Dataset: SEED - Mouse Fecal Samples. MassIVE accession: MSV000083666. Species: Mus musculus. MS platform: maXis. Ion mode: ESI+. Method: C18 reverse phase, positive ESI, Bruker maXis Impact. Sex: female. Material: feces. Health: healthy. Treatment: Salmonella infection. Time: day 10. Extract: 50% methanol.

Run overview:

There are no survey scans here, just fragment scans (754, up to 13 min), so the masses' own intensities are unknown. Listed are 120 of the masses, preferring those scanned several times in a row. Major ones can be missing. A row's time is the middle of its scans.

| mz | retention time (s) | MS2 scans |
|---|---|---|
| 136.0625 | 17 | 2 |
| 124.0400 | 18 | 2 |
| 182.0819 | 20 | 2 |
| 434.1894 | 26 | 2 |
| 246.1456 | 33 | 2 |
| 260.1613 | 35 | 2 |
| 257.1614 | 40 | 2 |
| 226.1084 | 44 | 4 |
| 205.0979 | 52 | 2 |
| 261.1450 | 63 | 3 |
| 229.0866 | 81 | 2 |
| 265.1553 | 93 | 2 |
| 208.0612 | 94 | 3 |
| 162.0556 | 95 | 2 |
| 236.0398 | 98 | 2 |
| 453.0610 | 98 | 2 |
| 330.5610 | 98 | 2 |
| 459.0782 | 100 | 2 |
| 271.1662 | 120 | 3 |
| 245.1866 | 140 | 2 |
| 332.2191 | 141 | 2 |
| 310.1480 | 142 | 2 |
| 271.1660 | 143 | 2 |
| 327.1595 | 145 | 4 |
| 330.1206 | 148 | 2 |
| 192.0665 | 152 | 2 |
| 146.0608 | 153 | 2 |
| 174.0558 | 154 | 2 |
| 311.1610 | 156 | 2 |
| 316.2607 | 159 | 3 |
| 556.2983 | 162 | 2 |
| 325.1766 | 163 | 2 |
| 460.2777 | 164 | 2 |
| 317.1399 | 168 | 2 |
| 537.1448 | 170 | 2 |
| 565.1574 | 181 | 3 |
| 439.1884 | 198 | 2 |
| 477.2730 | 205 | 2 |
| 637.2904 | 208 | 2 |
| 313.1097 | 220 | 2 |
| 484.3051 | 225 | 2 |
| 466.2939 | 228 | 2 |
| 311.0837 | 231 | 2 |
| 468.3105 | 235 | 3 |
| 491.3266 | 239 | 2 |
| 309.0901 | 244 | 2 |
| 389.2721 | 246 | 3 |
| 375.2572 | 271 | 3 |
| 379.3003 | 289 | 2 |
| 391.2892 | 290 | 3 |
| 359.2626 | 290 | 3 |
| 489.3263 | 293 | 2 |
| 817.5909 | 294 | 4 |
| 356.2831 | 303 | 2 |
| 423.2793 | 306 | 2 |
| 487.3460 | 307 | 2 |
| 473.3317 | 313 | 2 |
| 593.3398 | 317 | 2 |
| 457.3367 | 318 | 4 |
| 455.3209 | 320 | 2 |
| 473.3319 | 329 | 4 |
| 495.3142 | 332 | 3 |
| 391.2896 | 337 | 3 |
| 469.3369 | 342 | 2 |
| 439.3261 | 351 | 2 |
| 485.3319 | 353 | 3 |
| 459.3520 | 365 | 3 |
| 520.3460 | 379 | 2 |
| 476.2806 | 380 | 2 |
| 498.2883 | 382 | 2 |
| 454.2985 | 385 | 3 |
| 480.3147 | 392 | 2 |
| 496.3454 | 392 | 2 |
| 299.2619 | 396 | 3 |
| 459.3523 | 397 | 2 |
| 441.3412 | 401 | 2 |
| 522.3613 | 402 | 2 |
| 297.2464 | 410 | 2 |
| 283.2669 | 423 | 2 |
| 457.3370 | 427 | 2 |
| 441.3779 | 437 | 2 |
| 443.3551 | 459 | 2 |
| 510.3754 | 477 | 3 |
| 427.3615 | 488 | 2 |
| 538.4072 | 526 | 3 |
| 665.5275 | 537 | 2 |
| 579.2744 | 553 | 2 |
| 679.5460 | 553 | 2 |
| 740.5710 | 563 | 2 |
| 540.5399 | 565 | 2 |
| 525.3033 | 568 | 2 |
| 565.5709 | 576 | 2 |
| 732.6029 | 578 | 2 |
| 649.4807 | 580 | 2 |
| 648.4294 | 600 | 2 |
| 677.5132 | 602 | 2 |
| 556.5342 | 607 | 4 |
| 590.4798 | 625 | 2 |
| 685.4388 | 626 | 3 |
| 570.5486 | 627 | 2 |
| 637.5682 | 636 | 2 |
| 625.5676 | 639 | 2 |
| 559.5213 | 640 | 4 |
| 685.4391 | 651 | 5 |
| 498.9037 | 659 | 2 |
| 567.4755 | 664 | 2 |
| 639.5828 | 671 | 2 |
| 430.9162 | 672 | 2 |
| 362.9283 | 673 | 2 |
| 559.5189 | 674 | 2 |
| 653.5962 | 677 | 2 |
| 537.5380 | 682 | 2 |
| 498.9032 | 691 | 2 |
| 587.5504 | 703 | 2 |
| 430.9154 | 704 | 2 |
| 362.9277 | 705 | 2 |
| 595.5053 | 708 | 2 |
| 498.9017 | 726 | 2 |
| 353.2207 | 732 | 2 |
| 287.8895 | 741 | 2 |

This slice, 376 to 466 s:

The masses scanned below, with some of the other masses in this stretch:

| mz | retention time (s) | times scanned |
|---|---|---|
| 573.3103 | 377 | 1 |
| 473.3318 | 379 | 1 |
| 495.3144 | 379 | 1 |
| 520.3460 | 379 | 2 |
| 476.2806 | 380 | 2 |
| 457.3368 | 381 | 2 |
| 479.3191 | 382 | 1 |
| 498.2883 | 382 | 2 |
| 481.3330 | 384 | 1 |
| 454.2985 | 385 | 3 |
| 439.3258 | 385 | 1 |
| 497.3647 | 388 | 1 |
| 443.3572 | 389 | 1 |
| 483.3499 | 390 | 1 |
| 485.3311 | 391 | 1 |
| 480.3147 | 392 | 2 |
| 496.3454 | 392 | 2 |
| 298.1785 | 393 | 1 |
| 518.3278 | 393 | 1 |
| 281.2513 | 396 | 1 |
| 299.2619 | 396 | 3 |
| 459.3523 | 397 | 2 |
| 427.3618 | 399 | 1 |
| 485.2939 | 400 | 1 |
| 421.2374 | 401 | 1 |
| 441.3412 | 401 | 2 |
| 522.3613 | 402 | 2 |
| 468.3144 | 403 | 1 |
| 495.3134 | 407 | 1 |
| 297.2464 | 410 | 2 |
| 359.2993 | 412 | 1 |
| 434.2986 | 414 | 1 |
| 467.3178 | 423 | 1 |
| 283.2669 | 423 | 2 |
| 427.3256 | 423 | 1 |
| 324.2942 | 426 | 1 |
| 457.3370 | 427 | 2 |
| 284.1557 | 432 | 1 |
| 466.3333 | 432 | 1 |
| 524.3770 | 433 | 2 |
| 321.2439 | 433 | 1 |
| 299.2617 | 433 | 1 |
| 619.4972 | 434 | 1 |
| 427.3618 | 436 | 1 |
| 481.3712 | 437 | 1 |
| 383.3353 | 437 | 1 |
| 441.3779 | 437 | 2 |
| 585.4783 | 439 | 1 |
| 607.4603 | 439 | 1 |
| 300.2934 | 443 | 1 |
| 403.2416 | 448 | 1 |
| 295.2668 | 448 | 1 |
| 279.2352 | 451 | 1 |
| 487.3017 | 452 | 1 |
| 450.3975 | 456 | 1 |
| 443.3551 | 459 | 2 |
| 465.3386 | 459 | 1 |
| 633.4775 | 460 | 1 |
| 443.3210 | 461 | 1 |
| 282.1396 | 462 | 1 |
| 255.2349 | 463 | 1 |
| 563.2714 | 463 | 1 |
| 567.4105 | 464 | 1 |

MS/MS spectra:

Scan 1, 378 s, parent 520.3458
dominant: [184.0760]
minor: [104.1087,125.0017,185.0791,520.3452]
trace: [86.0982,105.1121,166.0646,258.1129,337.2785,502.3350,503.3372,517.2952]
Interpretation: Likely formula C26H50NO7P ([M+H]+, ion C26H51NO7P+). Estimated probability 0.98. Class: Glycerophospholipids.
Annotated peaks:
  520.3452 = C26H51NO7P+ precursor
  502.3350 = C26H49NO6P+ (loss of H2O)
  125.0017 = C2H6O4P+
  104.1087 = C5H14NO+
  86.0982 = C5H12N+

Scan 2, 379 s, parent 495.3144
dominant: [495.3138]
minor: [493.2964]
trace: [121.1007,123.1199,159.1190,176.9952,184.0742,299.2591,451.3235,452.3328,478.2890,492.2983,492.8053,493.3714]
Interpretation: Tentative composition C29H44NaO5+. Another ion of the same compound would help confirm this.

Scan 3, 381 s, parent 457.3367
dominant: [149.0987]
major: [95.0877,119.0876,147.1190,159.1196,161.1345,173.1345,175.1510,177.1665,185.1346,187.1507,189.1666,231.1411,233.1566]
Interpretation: Likely formula C29H44O4 ([M+H]+, ion C29H45O4+). Estimated probability 0.85.
Structure candidates for C29H44O4 [M+H]+, most likely first:
  30-Norhederagenin, C=C1CCC2(C(=O)O)CCC3(C)C(=CCC4C5(C)CCC(O)C(C)(CO)C5CCC43C)C2C1 (0.09)
  CC(C)=CCCC1=C2C(CC3(C)C2CC(O)C2C4(C)CCC(O)C(C)C4CCC23C)OC1=O (0.04)
  none of these (0.87)
Annotated peaks:
  233.1566 = C15H21O2+
  231.1411 = C15H19O2+
  187.1507 = C14H19+
  185.1346 = C14H17+
  173.1345 = C13H17+
  161.1345 = C12H17+
  147.1190 = C11H15+

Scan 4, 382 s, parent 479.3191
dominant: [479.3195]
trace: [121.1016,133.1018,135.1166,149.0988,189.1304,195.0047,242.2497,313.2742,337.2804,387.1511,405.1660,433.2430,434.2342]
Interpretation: Elutes with scan 3, and together they fit one molecule, C29H44O4, as [M+H]+ there and [M+Na]+ here. So this ion is probably C29H44NaO4+.

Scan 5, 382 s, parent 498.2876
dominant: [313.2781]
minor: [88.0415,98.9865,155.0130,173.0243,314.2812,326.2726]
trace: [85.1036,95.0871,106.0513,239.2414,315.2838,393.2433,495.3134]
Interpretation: Likely the lipid LPS 16:0 (C22H44NO9P, [M+H]+). Estimated probability 0.75.
Annotated peaks:
  326.2726 = C19H36NO3+ (loss of C3H9O6P)
  313.2781 = C19H37O3+ (loss of C3H8NO6P)

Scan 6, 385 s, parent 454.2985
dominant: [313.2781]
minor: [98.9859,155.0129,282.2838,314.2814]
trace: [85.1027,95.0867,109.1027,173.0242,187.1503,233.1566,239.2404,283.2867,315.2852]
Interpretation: Ion formula C21H45NO7P+; adduct and structure open. Estimated probability 1.00. Class: Glycerophospholipids.
Annotated peaks:
  313.2781 = C19H37O3+ (loss of C2H8NO4P)
  98.9859 = H4O4P+

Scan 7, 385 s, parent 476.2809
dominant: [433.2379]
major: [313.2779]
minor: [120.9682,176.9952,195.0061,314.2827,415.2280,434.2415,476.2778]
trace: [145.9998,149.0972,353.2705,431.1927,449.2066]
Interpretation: Likely the lipid LPE 16:0 (C21H44NO7P, [M+Na]+). Estimated probability 0.76.
Annotated peaks:
  476.2778 = C21H44NNaO7P+ precursor
  433.2379 = C19H39NaO7P+ (loss of C2H5N)
  415.2280 = C19H37NaO6P+ (loss of C2H7NO)
  353.2705 = C19H38NaO4+ (loss of C2H6NO3P)
  313.2779 = C19H37O3+ (loss of C2H7NNaO4P)
  120.9682 = C2H2O4P+

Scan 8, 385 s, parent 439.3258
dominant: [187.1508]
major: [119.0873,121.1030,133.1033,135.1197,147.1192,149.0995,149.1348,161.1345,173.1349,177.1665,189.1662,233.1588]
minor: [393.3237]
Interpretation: Appears at about the same time as scan 3, and together they fit one molecule, C29H44O4, as [M+H]+ there and [M+H-H2O]+ here. From this scan alone: By mass alone: 173.1349 C13H17+, 161.1345 C12H17+, 133.1033 C10H13+, 121.1030 C9H13+, 119.0873 C9H11+.

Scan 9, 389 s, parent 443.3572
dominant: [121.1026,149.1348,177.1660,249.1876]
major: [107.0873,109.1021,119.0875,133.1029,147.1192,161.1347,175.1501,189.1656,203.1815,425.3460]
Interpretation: Likely formula C29H46O3 ([M+H]+, ion C29H47O3+). Estimated probability 0.90.
Annotated peaks:
  425.3460 = C29H45O2+ (loss of H2O)
  249.1876 = C16H25O2+ (loss of C13H22O)
  203.1815 = C15H23+
  189.1656 = C14H21+
  177.1660 = C13H21+
  175.1501 = C13H19+
  161.1347 = C12H17+
  133.1029 = C10H13+
  121.1026 = C9H13+
  119.0875 = C9H11+
  109.1021 = C8H13+
  107.0873 = C8H11+

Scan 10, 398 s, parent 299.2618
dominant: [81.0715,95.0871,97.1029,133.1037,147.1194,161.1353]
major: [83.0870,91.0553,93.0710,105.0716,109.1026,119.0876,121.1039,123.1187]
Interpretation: Likely formula C18H34O3 ([M+H]+, ion C18H35O3+). Estimated probability 0.78.
Structure candidates for C18H34O3 [M+H]+, most likely first:
  FA 18:1+1O, CCCCCCCCC1OC1CCCCCCCC(=O)O (0.30)
  10-Oxooctadecanoic acid, CCCCCCCCC(=O)CCCCCCCCC(=O)O (0.05)
  12-Oxooctadecanoic acid, CCCCCCC(=O)CCCCCCCCCCC(=O)O (0.04)
  none of these (0.61)
Annotated peaks:
  123.1187 = C9H15+ (loss of C9H20O3)
  109.1026 = C8H13+ (loss of C10H22O3)
  105.0716 = C8H9+
  97.1029 = C7H13+
  95.0871 = C7H11+
  93.0710 = C7H9+
  91.0553 = C7H7+
  83.0870 = C6H11+
  81.0715 = C6H9+

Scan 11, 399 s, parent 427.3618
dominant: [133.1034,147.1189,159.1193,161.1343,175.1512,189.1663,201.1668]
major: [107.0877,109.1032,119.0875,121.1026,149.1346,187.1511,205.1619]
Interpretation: Tentative composition C29H47O2+. This scan alone may not settle the call. Some main peaks are unassigned, so the spectrum may be mixed.

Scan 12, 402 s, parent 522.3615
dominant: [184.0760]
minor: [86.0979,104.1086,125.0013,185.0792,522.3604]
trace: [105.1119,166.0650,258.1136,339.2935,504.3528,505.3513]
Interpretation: Ion formula C26H53NO7P+; adduct and structure open. Estimated probability 1.00. Class: Glycerophospholipids.
Annotated peaks:
  522.3604 = C26H53NO7P+ precursor
  125.0013 = C2H6O4P+
  104.1086 = C5H14NO+
  86.0979 = C5H12N+

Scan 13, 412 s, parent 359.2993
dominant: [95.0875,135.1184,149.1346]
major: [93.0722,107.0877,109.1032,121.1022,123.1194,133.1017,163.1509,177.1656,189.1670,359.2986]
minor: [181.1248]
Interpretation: [M+H-H2O]+ of C24H40O3; best candidate, uncertain: Lithocholic acid, CC(CCC(=O)O)C1CCC2C3CCC4CC(O)CCC4(C)C3CCC12C. Estimated probability 0.60. Class: Steroids and steroid derivatives.
Structure candidates for C24H40O3 [M+H-H2O]+, most likely first:
  Lithocholic acid, CC(CCC(=O)O)C1CCC2C3CCC4CC(O)CCC4(C)C3CCC12C (0.60)
  CC(CCC(=O)O)C1CCC2C3CCC4CCCC(O)C4(C)C3CCC12C (0.04)
  7alpha-Hydroxy-5beta-cholan-24-oic Acid, CC(CCC(=O)O)C1CCC2C3C(O)CC4CCCCC4(C)C3CCC12C (0.03)
  none of these (0.33)
Annotated peaks:
  359.2986 = C24H39O2+ precursor
  181.1248 = C11H17O2+ (loss of C13H22)
  177.1656 = C13H21+ (loss of C11H18O2)
  149.1346 = C11H17+
  135.1184 = C10H15+
  133.1017 = C10H13+
  121.1022 = C9H13+

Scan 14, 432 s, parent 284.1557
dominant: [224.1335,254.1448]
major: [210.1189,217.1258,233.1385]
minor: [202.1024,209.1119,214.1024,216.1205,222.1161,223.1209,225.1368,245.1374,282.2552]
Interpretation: Neutral losses: CH2O to 254.1448, C2H4O2 to 224.1335.

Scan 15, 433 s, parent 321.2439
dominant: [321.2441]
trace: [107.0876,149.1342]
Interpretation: [M+Na]+ of C18H34O3; best candidate, uncertain: 10-Oxooctadecanoic acid, CCCCCCCCC(=O)CCCCCCCCC(=O)O. Estimated probability 0.56. Class: Fatty Acyls. Another ion of the same compound would help confirm this.
Annotated peaks:
  321.2441 = C18H34NaO3+ precursor
  149.1342 = C11H17+

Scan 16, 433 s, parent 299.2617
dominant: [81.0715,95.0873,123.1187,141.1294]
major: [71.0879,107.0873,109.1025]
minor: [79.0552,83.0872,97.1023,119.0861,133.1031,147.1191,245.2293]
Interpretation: Comes out with scan 15, and together they fit one molecule, C18H34O3, as [M+Na]+ there and [M+H]+ here. [M+H]+ of C18H34O3; best candidate, uncertain: 10-Oxooctadecanoic acid, CCCCCCCCC(=O)CCCCCCCCC(=O)O. Estimated probability 0.65. Class: Fatty Acyls.
Structure candidates for C18H34O3 [M+H]+, most likely first:
  10-Oxooctadecanoic acid, CCCCCCCCC(=O)CCCCCCCCC(=O)O (0.65)
  none of these (0.35)
Annotated peaks:
  245.2293 = C18H29+ (loss of 3 H2O)
  141.1294 = C9H17O+ (loss of C9H18O2)
  133.1031 = C10H13+
  123.1187 = C9H15+ (loss of C9H20O3)
  119.0861 = C9H11+
  109.1025 = C8H13+ (loss of C10H22O3)
  107.0873 = C8H11+
  97.1023 = C7H13+
  95.0873 = C7H11+
  83.0872 = C6H11+
  81.0715 = C6H9+
  79.0552 = C6H7+

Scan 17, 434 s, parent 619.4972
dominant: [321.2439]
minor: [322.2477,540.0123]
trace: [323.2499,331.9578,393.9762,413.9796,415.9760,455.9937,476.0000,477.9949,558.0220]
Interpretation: Appears at about the same time as scan 15, and the two masses fit one molecule, C18H34O3, as [M+Na]+ there and [2M+Na]+ here. The ion is then C36H68NaO6+.

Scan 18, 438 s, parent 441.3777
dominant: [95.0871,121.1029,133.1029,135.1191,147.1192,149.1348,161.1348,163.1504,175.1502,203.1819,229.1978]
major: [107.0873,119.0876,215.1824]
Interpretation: Ion formula C30H49O2+; adduct and structure open. Estimated probability 1.00. Class: Prenol lipids.
Annotated peaks:
  229.1978 = C17H25+
  215.1824 = C16H23+
  203.1819 = C15H23+
  175.1502 = C13H19+
  163.1504 = C12H19+
  161.1348 = C12H17+
  133.1029 = C10H13+
  121.1029 = C9H13+
  107.0873 = C8H11+
  95.0871 = C7H11+

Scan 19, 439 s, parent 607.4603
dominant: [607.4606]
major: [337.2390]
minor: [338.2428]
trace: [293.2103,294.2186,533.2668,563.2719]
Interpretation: Tentative composition C34H64NaO7+.
Annotated peaks:
  607.4606 = C34H64NaO7+ precursor
  293.2103 = C16H30NaO3+

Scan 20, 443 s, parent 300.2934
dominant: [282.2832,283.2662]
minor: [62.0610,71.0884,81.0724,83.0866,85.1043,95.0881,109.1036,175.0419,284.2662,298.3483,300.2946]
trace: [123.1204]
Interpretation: Neutral losses: NH3 to 283.2662, H2O to 282.2832. Ranked ion formulas (unconfirmed): C18H38NO2+, score 0.70. If right, neutral C18H37NO2, [M+H]+. Assuming C18H38NO2+: fragment formulas: 283.2662 C18H35O2+, 282.2832 C18H36NO+, 83.0866 C6H11+, 62.0610 C2H8NO+.

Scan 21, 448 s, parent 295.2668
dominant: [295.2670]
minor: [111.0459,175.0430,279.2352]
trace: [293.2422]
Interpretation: Tentative composition C19H35O2+. This scan alone may not settle the call. Estimated probability 0.83.
Annotated peaks:
  295.2670 = C19H35O2+ precursor
  279.2352 = C18H31O2+ (loss of CH4)
  111.0459 = C6H7O2+ (loss of C13H28)

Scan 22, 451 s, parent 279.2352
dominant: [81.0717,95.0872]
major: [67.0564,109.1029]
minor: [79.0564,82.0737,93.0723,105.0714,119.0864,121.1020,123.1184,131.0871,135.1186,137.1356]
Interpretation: Likely the lipid FA 18:3 (C18H30O2, [M+H]+). Estimated probability 0.81.
Annotated peaks:
  135.1186 = C10H15+ (loss of C8H16O2)
  131.0871 = C10H11+
  123.1184 = C9H15+ (loss of C9H16O2)
  121.1020 = C9H13+ (loss of C9H18O2)
  119.0864 = C9H11+ (loss of C9H20O2)
  109.1029 = C8H13+ (loss of C10H18O2)
  105.0714 = C8H9+ (loss of C10H22O2)
  95.0872 = C7H11+ (loss of C11H20O2)

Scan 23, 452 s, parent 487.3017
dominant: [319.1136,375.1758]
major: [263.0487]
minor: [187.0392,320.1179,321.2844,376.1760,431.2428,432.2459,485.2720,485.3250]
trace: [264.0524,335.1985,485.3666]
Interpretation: [M+H]+ of C29H43O4P; best candidate, uncertain: CC(C)(C)c1cc2c(c(C(C)(C)C)c1)OP(=O)(O)Oc1c(cc(C(C)(C)C)cc1C(C)(C)C)C2. Estimated probability 0.57.
Structure candidates for C29H43O4P [M+H]+, most likely first:
  CC(C)(C)c1cc2c(c(C(C)(C)C)c1)OP(=O)(O)Oc1c(cc(C(C)(C)C)cc1C(C)(C)C)C2 (0.57)
  none of these (0.43)
Annotated peaks:
  375.1758 = C21H28O4P+ (loss of C8H16)
  319.1136 = C17H20O4P+ (loss of C12H24)
  263.0487 = C13H12O4P+

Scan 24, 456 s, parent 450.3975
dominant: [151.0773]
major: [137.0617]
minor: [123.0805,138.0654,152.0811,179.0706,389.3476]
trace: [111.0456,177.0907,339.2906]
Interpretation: Tentative composition C28H52NO3+. Estimated probability 0.59.
Annotated peaks:
  339.2906 = C21H39O3+ (loss of C7H13N)
  179.0706 = C10H11O3+
  151.0773 = C9H11O2+
  137.0617 = C8H9O2+
  123.0805 = C8H11O+
  111.0456 = C6H7O2+

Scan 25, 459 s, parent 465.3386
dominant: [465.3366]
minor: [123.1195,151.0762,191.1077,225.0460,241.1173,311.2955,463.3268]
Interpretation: Ion formula C29H46NaO3+; adduct and structure open. Another ion of the same compound would help confirm this.

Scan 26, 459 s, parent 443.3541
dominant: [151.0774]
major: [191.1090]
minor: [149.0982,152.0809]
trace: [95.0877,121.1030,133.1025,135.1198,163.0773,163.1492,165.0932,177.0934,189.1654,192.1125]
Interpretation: Ion formula C29H47O3+; adduct and structure open. This scan alone may not settle the call. Estimated probability 0.95.
Annotated peaks:
  191.1090 = C12H15O2+
  151.0774 = C9H11O2+
  149.0982 = C10H13O+

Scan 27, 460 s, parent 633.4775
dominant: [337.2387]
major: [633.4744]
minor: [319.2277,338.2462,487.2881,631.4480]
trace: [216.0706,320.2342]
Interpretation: Likely formula C36H66O7 ([M+Na]+, ion C36H66NaO7+). Estimated probability 0.71.
Structure candidates for C36H66O7 [M+Na]+, most likely first:
  CCCCCC=CCC(O)C(O)CCCCCCCC(=O)OC(CCCCCCCC(=O)O)C(O)CC=CCCCCC (in silico) (0.06)
  CCCCCC=CCC(O)C(O)CCCCCCCC(=O)OC(CC=CCCCCC)C(O)CCCCCCCC(=O)O (in silico) (0.03)
  CCCCCCC(O)CC=CCCCCCCC(O)C(=O)OC(CCCCCCC=CCC(O)CCCCCC)C(=O)O (in silico) (0.03)
  none of these (0.88)

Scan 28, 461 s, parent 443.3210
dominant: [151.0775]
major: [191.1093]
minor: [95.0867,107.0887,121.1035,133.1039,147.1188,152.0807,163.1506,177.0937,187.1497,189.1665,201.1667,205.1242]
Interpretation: By mass alone: 151.0775 C9H11O2+, 147.1188 C11H15+, 95.0867 C7H11+.

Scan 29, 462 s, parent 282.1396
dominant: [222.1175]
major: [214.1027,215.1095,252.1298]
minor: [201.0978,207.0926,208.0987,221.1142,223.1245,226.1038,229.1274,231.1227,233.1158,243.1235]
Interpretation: Neutral losses: CH2O to 252.1298, C2H4O2 to 222.1175.

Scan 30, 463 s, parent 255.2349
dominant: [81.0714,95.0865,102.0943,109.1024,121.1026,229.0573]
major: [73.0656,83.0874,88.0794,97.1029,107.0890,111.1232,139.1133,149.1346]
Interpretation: Ion formula C16H31O2+; adduct and structure open. This scan alone may not settle the call.

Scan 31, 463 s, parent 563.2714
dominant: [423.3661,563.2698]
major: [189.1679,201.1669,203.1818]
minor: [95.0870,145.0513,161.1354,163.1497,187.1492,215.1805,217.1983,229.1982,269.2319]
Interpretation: By mass alone: 163.1497 C12H19+, 95.0870 C7H11+.

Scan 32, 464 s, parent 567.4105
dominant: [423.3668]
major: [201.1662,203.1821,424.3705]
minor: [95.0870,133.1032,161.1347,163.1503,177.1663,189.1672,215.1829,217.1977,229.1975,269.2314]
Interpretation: Ion formula C36H55O5+; adduct and structure open. Estimated probability 0.97. Class: Prenol lipids.
Annotated peaks:
  423.3668 = C30H47O+ (loss of C6H8O4)
  229.1975 = C17H25+
  217.1977 = C16H25+
  203.1821 = C15H23+
  201.1662 = C15H21+
  177.1663 = C13H21+
  163.1503 = C12H19+
  161.1347 = C12H17+
  133.1032 = C10H13+
  95.0870 = C7H11+

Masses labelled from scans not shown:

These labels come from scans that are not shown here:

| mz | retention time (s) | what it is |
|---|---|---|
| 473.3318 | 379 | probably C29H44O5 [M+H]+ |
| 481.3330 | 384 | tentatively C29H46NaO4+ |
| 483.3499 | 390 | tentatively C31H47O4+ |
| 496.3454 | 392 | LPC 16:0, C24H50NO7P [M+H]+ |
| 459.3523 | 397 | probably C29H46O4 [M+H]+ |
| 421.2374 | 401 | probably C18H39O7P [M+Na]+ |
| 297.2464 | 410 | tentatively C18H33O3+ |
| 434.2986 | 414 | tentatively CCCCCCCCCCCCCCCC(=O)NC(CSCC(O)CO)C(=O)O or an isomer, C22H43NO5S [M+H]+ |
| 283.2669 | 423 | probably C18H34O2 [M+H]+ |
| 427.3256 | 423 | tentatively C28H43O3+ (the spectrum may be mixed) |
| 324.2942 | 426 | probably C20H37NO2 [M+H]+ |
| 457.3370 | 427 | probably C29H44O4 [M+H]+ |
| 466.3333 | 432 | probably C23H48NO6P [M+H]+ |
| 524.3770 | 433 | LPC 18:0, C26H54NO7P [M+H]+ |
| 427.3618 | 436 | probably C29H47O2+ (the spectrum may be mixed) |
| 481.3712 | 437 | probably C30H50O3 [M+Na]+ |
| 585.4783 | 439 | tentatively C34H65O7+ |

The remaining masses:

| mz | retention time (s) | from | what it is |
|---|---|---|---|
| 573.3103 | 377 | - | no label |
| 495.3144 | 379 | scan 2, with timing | probably [M+Na]+ of the molecule that gives 473.3318 (C29H44O5) |
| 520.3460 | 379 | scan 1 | probably C26H50NO7P [M+H]+ |
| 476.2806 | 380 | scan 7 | likely LPE 16:0, C21H44NO7P [M+Na]+ |
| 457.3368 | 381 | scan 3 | probably C29H44O4 [M+H]+ |
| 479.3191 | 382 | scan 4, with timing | probably [M+Na]+ of the molecule that gives 457.3368 (C29H44O4) |
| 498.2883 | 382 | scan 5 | likely LPS 16:0, C22H44NO9P [M+H]+ |
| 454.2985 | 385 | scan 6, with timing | probably [M+H]+ of the molecule that gives 476.2806 (likely LPE 16:0) |
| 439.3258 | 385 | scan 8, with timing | probably [M+H-H2O]+ of the molecule that gives 457.3368 (C29H44O4) |
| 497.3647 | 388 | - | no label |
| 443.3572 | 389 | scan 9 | probably C29H46O3 [M+H]+ |
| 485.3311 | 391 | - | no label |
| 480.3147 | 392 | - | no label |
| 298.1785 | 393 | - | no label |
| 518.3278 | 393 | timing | probably [M+Na]+ of the molecule that gives 496.3454 (LPC 16:0) |
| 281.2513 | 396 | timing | probably [M+H-H2O]+ of the molecule that gives 299.2619 (C18H34O3) |
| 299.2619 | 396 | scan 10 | probably C18H34O3 [M+H]+ |
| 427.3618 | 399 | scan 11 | tentatively C29H47O2+ (the spectrum may be mixed) |
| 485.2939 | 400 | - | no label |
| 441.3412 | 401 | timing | probably [M+H-H2O]+ of the molecule that gives 459.3523 (C29H46O4) |
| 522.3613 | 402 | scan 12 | C26H53NO7P+ |
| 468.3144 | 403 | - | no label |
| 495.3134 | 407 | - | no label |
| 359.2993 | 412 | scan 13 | tentatively Lithocholic acid, C24H40O3 [M+H-H2O]+ |
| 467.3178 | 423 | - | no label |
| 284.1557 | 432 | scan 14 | no label |
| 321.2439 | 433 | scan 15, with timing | probably [M+Na]+ of the molecule that gives 299.2617 (tentatively 10-Oxooctadecanoic acid) |
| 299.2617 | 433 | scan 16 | tentatively 10-Oxooctadecanoic acid, C18H34O3 [M+H]+ |
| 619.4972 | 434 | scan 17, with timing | probably [2M+Na]+ of the molecule that gives 299.2617 (tentatively 10-Oxooctadecanoic acid) |
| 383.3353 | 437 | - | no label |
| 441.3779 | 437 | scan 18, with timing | probably [M+H-H2O]+ of the molecule that gives 481.3712 (C30H50O3) |
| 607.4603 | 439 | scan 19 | tentatively C34H64NaO7+ |
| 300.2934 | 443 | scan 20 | no label |
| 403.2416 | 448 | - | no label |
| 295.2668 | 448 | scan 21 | tentatively C19H35O2+ |
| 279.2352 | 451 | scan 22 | likely FA 18:3, C18H30O2 [M+H]+ |
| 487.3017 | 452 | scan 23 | tentatively CC(C)(C)c1cc2c(c(C(C)(C)C)c1)OP(=O)(O)Oc1c(cc(C(C)(C)C)cc1C(C)(C)C)C2, C29H43O4P [M+H]+, usually a lab contaminant |
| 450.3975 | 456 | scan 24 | tentatively C28H52NO3+ |
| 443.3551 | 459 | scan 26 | probably C29H47O3+ |
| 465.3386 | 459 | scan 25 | probably C29H46NaO3+ |
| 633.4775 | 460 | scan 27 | probably C36H66O7 [M+Na]+ |
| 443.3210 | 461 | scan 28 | no label |
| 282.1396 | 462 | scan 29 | no label |
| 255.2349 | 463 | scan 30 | probably C16H31O2+ |
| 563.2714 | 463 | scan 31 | no label |
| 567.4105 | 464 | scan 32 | C36H55O5+ |

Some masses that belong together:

- At 379 s, 2 masses probably come from one molecule, C29H44O5: 473.3318 [M+H]+ and 495.3144 [M+Na]+.
- At 380 s, 2 masses probably come from one molecule, likely LPE 16:0 (C21H44NO7P): 476.2806 [M+Na]+ and 454.2985 [M+H]+.
- At 381 s, 3 masses probably come from one molecule, C29H44O4: 457.3368 [M+H]+, 479.3191 [M+Na]+ and 439.3258 [M+H-H2O]+.
- At 392 s, 2 masses probably come from one molecule, LPC 16:0 (C24H50NO7P): 496.3454 [M+H]+ and 518.3278 [M+Na]+.
- At 396 s, 2 masses probably come from one molecule, C18H34O3: 299.2619 [M+H]+ and 281.2513 [M+H-H2O]+.
- At 397 s, 2 masses probably come from one molecule, C29H46O4: 459.3523 [M+H]+ and 441.3412 [M+H-H2O]+.
- At 433 s, 3 masses probably come from one molecule, tentatively 10-Oxooctadecanoic acid (C18H34O3): 299.2617 [M+H]+, 321.2439 [M+Na]+ and 619.4972 [2M+Na]+.
- At 437 s, 2 masses probably come from one molecule, C30H50O3: 481.3712 [M+Na]+ and 441.3779 [M+H-H2O]+.